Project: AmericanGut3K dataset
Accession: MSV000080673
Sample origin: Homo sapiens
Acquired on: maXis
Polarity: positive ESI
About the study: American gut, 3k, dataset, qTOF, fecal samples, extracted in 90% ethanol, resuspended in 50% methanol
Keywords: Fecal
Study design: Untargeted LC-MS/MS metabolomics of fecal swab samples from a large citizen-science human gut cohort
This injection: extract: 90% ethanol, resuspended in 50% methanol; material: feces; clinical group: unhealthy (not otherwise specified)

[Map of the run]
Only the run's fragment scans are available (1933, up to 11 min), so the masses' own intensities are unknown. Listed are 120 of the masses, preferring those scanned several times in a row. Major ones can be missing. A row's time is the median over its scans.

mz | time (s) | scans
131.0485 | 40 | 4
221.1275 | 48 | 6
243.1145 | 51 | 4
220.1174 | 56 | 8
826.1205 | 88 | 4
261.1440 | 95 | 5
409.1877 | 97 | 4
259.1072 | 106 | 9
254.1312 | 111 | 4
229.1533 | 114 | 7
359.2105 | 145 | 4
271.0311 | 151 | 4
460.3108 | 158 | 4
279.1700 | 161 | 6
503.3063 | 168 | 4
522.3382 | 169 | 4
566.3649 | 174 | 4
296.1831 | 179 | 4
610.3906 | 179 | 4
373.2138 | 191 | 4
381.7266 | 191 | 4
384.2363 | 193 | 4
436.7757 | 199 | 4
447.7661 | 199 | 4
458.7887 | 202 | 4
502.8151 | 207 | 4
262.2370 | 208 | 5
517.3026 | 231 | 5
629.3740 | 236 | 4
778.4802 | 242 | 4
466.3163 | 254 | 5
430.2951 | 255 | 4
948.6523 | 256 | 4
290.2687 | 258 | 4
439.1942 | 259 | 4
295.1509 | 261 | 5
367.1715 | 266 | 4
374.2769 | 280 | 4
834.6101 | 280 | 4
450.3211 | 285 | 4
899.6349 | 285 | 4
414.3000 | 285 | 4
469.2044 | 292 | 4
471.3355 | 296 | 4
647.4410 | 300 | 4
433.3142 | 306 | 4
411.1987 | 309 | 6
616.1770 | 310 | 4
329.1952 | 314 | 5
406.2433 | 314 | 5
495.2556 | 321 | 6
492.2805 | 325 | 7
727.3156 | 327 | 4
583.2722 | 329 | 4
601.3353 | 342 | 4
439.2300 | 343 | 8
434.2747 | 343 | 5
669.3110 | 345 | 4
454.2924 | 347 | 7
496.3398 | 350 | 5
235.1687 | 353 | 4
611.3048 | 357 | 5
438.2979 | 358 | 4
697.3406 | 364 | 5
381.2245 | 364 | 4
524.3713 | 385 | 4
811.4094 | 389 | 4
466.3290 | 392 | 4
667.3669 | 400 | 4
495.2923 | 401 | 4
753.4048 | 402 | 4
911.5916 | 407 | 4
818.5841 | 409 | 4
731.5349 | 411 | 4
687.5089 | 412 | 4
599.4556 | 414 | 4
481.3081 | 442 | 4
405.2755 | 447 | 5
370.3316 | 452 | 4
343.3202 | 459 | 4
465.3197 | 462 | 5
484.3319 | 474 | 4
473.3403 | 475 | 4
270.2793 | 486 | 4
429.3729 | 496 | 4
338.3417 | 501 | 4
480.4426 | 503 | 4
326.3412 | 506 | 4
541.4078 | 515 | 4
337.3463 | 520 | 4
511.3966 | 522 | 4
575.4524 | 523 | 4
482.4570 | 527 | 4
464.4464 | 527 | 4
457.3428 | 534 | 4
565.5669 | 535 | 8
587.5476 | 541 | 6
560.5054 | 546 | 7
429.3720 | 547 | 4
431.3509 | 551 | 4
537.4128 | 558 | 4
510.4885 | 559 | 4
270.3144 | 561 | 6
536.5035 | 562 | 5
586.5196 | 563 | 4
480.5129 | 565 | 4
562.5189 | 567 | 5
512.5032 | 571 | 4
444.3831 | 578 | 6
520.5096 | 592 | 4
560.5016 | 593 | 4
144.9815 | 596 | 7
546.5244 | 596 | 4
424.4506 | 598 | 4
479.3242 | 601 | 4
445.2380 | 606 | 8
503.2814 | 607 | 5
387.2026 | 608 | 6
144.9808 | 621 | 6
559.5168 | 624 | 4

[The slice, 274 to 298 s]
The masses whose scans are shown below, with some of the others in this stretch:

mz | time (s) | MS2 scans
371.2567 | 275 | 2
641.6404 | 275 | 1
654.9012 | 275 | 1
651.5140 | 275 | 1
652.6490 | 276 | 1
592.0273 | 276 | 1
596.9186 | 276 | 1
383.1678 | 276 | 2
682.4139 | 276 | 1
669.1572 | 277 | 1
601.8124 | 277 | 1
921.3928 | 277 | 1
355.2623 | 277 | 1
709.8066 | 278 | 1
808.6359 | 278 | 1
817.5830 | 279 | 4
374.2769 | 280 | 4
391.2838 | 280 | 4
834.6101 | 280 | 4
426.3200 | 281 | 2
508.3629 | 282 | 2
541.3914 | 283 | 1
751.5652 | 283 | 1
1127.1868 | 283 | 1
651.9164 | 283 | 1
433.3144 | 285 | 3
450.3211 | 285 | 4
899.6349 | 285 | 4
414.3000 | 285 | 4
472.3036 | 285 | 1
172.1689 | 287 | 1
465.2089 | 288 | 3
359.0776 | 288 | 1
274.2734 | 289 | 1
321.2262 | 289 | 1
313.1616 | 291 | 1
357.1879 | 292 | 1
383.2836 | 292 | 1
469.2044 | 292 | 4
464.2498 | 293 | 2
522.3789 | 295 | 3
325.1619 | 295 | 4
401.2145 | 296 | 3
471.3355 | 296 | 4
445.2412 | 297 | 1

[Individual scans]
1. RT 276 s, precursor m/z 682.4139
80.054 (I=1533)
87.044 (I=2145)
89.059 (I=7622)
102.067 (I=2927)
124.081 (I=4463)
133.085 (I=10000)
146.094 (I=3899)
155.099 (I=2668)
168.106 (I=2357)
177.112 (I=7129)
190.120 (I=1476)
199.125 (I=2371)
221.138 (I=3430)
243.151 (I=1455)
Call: Small ions: 89.059 C4H9O2+, 87.044 C4H7O2+. Often a marker: 89.059 (polyethylene glycol unit); isomers are possible.

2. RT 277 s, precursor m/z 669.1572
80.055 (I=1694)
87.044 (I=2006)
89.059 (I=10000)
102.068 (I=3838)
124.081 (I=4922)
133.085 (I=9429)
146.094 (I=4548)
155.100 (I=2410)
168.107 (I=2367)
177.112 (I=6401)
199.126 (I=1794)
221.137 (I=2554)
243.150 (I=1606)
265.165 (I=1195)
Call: Small ions: 89.059 C4H9O2+, 87.044 C4H7O2+. Often a marker: 89.059 (polyethylene glycol unit); isomers are possible.

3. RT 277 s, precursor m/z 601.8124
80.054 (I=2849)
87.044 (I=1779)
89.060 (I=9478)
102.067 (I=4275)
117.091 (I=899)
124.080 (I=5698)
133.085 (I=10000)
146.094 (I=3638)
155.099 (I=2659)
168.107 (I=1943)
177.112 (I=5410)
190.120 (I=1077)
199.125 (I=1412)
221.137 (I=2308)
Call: Small ions: 89.060 C4H9O2+, 87.044 C4H7O2+. Often a marker: 89.060 (polyethylene glycol unit); isomers are possible.

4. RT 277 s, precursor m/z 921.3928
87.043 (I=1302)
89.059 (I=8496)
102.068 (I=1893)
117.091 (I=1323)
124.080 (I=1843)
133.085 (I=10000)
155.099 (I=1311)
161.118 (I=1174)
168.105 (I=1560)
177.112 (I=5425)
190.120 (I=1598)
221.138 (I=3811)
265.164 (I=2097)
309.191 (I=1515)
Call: Small ions: 117.091 C6H13O2+, 89.059 C4H9O2+, 87.043 C4H7O2+. Often a marker: 89.059 (polyethylene glycol unit); isomers are possible.

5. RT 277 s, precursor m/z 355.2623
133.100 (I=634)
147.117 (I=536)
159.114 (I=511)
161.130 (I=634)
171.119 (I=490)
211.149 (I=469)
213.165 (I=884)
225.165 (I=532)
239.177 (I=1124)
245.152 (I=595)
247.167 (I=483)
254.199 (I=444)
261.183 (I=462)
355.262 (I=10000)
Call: Ion formula C24H35O2+; adduct and structure open. May be an in-source fragment.

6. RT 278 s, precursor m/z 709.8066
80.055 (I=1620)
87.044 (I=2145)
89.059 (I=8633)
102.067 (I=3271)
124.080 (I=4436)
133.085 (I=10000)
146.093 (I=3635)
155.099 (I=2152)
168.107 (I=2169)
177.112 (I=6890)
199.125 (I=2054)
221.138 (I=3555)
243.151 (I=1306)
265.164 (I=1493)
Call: Small ions: 89.059 C4H9O2+, 87.044 C4H7O2+. Often a marker: 89.059 (polyethylene glycol unit); isomers are possible.

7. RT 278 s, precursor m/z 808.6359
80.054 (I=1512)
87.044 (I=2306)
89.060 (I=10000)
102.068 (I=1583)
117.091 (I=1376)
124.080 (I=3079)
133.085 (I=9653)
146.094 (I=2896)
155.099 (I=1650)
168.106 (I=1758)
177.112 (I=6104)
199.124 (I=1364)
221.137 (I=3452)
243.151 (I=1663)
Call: Small ions: 117.091 C6H13O2+, 89.060 C4H9O2+, 87.044 C4H7O2+. Often a marker: 89.060 (polyethylene glycol unit); isomers are possible.

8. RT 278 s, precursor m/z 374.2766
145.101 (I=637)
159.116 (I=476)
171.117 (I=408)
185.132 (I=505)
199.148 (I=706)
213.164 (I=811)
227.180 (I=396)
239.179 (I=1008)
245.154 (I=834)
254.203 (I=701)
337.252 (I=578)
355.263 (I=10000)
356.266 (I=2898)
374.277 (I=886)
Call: Ion formula probably C24H37O3+. The selected precursor is its M+1 isotope peak. Estimated probability 0.86.

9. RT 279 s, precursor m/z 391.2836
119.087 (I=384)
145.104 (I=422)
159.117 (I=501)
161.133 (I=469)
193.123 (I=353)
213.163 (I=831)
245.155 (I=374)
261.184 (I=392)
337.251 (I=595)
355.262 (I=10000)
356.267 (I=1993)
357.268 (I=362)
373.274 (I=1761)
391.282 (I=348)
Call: Ion formula C24H39O4+; adduct and structure open. A better scan would help confirm this. Estimated probability 0.98.
Peaks:
  159.117 C12H15+
  213.163 C16H21+
  337.251 C24H33O+
  355.262 C24H35O2+
  373.274 C24H37O3+
  391.282 precursor

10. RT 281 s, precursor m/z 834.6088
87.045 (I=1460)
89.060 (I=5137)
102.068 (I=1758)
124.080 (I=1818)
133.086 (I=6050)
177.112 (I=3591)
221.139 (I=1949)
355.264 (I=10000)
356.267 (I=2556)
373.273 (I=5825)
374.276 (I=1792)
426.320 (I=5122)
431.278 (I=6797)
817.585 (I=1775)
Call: Ion formula probably C48H84NO10+. Estimated probability 0.70.
Peaks:
  87.045 C4H7O2+
  355.264 C24H35O2+
  373.273 C24H37O3+
  426.320 C24H44NO5+
  431.278 C26H39O5+

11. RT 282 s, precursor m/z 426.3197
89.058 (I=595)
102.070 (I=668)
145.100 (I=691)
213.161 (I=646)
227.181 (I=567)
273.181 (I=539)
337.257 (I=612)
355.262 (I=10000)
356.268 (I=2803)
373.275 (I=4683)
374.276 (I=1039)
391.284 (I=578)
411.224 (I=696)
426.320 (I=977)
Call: [M+NH4]+ of C24H40O5; probably cholic acid, CC(CCC(=O)O)C1CCC2C3C(O)CC4CC(O)CCC4(C)C3CC(O)C12C or a near isomer. Estimated probability 0.74. Likely class: Steroids and steroid derivatives. A better scan would help confirm this.
Possible structures for C24H40O5 [M+NH4]+ (probability):
  cholic acid, CC(CCC(=O)O)C1CCC2C3C(O)CC4CC(O)CCC4(C)C3CC(O)C12C, p=0.13
  Muricholic acid, CC(CCC(=O)O)C1CCC2C3C(O)C(O)C4CC(O)CCC4(C)C3CCC12C, p=0.05
  1,3,12-Trihydroxycholan-24-oic acid, CC(CCC(=O)O)C1CCC2C3CCC4CC(O)CC(O)C4(C)C3CC(O)C12C, p=0.04
  other, p=0.78
Peaks:
  145.100 C11H13+
  355.262 C24H35O2+
  373.275 C24H37O3+
  391.284 C24H39O4+
  426.320 precursor

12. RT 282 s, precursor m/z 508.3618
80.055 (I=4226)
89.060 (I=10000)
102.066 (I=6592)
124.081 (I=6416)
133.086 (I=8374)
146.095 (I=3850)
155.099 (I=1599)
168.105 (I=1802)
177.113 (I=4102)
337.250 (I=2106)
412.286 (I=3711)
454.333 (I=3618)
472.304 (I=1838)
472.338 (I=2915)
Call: [M+H]+ of C29H49NO6; a weak lead is Val-CA, CC(C)C(NC(=O)CCC(C)C1CCC2C3C(O)CC4CC(O)CCC4(C)C3CC(O)C12C)C(=O)O or something close to it.

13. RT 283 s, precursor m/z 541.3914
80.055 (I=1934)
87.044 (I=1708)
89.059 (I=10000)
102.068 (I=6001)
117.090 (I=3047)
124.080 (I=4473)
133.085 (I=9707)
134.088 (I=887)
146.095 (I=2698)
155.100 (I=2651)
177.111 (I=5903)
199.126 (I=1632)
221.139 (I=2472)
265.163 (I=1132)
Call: [M+H]+ of C27H56O10, probably PPG (9), CC(O)COC(C)COC(C)COC(C)COC(C)COC(C)COC(C)COC(C)COC(C)CO. A better scan would help confirm this. Estimated probability 0.75.
Possible structures for C27H56O10 [M+H]+ (probability):
  PPG (9), CC(O)COC(C)COC(C)COC(C)COC(C)COC(C)COC(C)COC(C)COC(C)CO, p=0.75
  other, p=0.25
Peaks:
  87.044 C4H7O2+
  89.059 C4H9O2+
  117.090 C6H13O2+
  133.085 C6H13O3+
  221.139 C10H21O5+
  265.163 C12H25O6+

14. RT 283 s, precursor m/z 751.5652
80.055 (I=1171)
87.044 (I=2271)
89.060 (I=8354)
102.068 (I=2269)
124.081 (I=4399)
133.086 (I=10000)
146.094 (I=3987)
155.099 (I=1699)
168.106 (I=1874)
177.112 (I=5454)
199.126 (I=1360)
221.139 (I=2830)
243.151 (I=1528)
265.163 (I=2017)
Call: Small ions: 133.086 C6H13O3+, 89.060 C4H9O2+, 87.044 C4H7O2+. Often a marker: 133.086 (polyethylene glycol unit), 89.060 (polyethylene glycol unit); isomers are possible.

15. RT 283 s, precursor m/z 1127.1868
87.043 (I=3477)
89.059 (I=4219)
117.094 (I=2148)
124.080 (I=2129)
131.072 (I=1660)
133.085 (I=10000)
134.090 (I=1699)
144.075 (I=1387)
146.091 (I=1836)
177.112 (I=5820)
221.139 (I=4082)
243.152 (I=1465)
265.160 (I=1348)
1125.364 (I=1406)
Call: Small ions: 146.091 C5H12N3O2+, 89.059 C4H9O2+, 87.043 C4H7O2+. Often a marker: 89.059 (polyethylene glycol unit); isomers are possible.

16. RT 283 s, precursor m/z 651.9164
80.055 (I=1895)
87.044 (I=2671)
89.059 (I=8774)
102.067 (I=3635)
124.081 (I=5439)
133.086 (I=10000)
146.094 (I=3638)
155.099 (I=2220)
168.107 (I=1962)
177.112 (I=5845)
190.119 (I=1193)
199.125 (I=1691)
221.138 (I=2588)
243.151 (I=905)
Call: Small ions: 133.086 C6H13O3+, 89.059 C4H9O2+, 87.044 C4H7O2+. Often a marker: 133.086 (polyethylene glycol unit), 89.059 (polyethylene glycol unit); isomers are possible.

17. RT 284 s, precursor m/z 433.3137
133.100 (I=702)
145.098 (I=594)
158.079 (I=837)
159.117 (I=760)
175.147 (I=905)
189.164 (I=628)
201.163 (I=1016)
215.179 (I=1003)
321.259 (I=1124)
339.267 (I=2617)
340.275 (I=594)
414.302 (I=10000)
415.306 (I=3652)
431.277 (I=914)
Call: Ion formula probably C26H42NO4+. The selected precursor is its M+1 isotope peak.

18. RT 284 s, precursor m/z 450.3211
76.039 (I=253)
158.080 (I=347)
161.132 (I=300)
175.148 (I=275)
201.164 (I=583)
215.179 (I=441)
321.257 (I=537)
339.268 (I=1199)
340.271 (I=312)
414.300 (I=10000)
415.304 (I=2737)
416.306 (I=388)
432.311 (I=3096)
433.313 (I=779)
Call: Putatively Glycoursodeoxycholic acid (C26H43NO5, [M+H]+): CC(CCC(=O)NCC(=O)O)C1CCC2C3C(O)CC4CC(O)CCC4(C)C3CCC12C. Compound class: Steroids and steroid derivatives.
Peaks:
  158.080 C7H12NO3+
  161.132 C12H17+
  175.148 C13H19+
  201.164 C15H21+
  215.179 C16H23+
  321.257 C24H33+
  339.268 C24H35O+
  414.300 C26H40NO3+
  432.311 C26H42NO4+

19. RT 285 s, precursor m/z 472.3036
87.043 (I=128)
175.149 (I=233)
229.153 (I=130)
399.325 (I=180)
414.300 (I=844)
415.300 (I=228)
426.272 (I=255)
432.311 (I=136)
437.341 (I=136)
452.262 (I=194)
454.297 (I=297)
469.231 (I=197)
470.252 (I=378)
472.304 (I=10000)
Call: Elutes with scan 18, and the two masses fit one molecule, C26H43NO5, as [M+H]+ there and [M+Na]+ here. So this ion is probably C26H43NNaO5+.

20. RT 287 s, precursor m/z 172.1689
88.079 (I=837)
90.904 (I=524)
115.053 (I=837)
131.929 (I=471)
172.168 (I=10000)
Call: Ion formula probably C10H22NO+.

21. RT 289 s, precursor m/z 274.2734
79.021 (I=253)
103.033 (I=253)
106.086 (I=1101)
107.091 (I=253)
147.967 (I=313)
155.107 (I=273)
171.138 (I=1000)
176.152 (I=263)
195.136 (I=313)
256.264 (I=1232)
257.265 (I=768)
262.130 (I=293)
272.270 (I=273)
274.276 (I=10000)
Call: Tentative formulas, best first: C16H36NO2+, score 0.55. Top candidate: [M+H]+ of C16H35NO2. Assuming C16H36NO2+: fragment formulas: 256.264 C16H34NO+, 106.086 C4H12NO2+.

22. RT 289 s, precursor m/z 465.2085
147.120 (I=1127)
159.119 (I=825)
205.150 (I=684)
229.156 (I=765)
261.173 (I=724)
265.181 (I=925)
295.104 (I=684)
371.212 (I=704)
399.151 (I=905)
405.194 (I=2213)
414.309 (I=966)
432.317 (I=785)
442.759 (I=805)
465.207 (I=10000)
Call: Ion formula probably C22H34NaO9+. A better scan would help confirm this.

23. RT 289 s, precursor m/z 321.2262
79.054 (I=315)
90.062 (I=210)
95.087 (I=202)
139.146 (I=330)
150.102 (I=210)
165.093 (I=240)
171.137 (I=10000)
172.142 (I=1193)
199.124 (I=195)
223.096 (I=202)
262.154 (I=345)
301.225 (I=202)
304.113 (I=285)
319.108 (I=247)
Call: [M+H]+ of C16H32O6, probably 2-[2-[2-(2-hydroxyethoxy)ethoxy]ethoxy]ethyl octanoate, CCCCCCCC(=O)OCCOCCOCCOCCO. Estimated probability 0.74. Likely class: Fatty Acyls. A better scan would help confirm this.
Possible structures for C16H32O6 [M+H]+ (probability):
  2-[2-[2-(2-hydroxyethoxy)ethoxy]ethoxy]ethyl octanoate, CCCCCCCC(=O)OCCOCCOCCOCCO, p=0.74
  other, p=0.26
Peaks:
  171.137 C10H19O2+

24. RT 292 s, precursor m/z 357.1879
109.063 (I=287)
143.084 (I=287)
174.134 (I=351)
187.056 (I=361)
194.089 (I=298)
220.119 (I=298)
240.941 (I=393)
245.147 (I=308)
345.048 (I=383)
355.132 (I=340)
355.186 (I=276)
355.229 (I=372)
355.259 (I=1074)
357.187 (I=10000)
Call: Small ions: 174.134 C6H16N5O+, 143.084 C11H11+.

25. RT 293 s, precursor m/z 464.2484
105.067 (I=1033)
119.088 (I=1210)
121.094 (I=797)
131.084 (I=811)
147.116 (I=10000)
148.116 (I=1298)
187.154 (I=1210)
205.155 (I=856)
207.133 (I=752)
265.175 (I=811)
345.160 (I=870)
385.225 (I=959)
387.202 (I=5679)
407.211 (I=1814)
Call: Ion formula probably C21H38NO10+. A better scan would help confirm this. Estimated probability 0.81.
Peaks:
  131.084 C10H11+
  147.116 C11H15+
  387.202 C19H31O8+

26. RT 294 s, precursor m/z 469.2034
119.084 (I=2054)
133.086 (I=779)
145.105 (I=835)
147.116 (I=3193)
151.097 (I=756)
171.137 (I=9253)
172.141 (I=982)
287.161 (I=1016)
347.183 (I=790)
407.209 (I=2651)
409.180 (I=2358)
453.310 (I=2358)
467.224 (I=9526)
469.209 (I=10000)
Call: Precursor loses C2H4O2 to 409.180. Small ions: 147.116 C11H15+, 133.086 C6H13O3+.

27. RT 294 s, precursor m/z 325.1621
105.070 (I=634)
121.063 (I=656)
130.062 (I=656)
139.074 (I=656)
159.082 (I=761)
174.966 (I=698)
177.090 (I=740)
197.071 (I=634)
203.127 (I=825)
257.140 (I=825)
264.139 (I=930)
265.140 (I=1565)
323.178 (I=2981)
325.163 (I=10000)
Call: Precursor loses C2H4O2 to 265.140. Small ions: 105.070 C8H9+.

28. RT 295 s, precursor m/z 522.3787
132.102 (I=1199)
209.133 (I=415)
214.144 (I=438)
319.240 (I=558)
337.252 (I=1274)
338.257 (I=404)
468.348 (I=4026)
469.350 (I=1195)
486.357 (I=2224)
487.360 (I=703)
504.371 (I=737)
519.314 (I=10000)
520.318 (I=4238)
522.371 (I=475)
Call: Ion formula C30H52NO6+; adduct and structure open. Much of the strong signal is not assigned to this ion.

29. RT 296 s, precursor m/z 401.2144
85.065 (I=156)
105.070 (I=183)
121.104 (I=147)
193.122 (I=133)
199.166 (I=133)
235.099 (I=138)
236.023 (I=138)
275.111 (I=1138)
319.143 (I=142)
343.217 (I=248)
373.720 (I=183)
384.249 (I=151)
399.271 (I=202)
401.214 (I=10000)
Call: Ion formula C18H34NaO8+; adduct and structure open. A better scan would help confirm this.

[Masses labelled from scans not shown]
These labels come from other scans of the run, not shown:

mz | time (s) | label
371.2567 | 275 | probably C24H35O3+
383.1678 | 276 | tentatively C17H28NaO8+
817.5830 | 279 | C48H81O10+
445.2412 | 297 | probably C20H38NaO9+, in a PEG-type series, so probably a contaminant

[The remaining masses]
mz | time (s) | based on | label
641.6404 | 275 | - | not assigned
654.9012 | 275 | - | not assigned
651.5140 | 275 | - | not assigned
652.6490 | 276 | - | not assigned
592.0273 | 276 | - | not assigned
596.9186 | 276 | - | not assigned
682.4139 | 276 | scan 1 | not assigned
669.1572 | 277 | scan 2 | not assigned
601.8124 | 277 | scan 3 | not assigned
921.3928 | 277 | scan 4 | not assigned
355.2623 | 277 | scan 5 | probably C24H35O2+
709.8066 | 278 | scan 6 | not assigned
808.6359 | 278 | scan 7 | not assigned
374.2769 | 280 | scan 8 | perhaps an isotope peak of C24H37O3+
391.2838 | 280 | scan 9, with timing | probably [M+H-H2O]+ of the molecule that gives 426.3200 (likely cholic acid or an isomer)
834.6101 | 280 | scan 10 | tentatively C48H84NO10+
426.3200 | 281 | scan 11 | likely cholic acid or an isomer, C24H40O5 [M+NH4]+
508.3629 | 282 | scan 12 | tentatively Val-CA or an isomer, C29H49NO6 [M+H]+
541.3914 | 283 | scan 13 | likely PPG (9), C27H56O10 [M+H]+, usually a lab contaminant
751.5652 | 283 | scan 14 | not assigned
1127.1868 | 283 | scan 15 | not assigned
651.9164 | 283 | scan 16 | not assigned
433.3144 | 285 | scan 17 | perhaps an isotope peak of C26H42NO4+
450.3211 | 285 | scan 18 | putatively Glycoursodeoxycholic acid, C26H43NO5 [M+H]+
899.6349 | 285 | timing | probably [2M+H]+ of the molecule that gives 450.3211 (putatively Glycoursodeoxycholic acid)
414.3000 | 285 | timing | probably [M+H-2H2O]+ of the molecule that gives 450.3211 (putatively Glycoursodeoxycholic acid)
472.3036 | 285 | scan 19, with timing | probably [M+Na]+ of the molecule that gives 450.3211 (putatively Glycoursodeoxycholic acid)
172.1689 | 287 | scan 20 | tentatively C10H22NO+
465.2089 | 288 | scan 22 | tentatively C22H34NaO9+
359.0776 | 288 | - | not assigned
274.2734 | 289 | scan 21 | not assigned
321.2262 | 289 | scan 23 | likely 2-[2-[2-(2-hydroxyethoxy)ethoxy]ethoxy]ethyl octanoate, C16H32O6 [M+H]+, usually a lab contaminant
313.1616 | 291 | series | likely an ethoxylated polymer, in a series with steps of C2H4O
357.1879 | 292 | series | likely an ethoxylated polymer, in a series with steps of C2H4O
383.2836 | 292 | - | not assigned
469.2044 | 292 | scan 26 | not assigned
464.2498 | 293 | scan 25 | tentatively C21H38NO10+
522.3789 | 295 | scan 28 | probably C30H52NO6+ (the spectrum may be mixed)
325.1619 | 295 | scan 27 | not assigned
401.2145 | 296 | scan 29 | probably C18H34NaO8+, in a PEG-type series, so probably a contaminant
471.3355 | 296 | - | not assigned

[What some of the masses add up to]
- At 281 s, 2 masses probably come from one molecule, likely cholic acid or an isomer (C24H40O5): 426.3200 [M+NH4]+ and 391.2838 [M+H-H2O]+.
- At 285 s, 4 masses probably come from one molecule, putatively Glycoursodeoxycholic acid (C26H43NO5): 450.3211 [M+H]+, 472.3036 [M+Na]+, 414.3000 [M+H-2H2O]+ and 899.6349 [2M+H]+.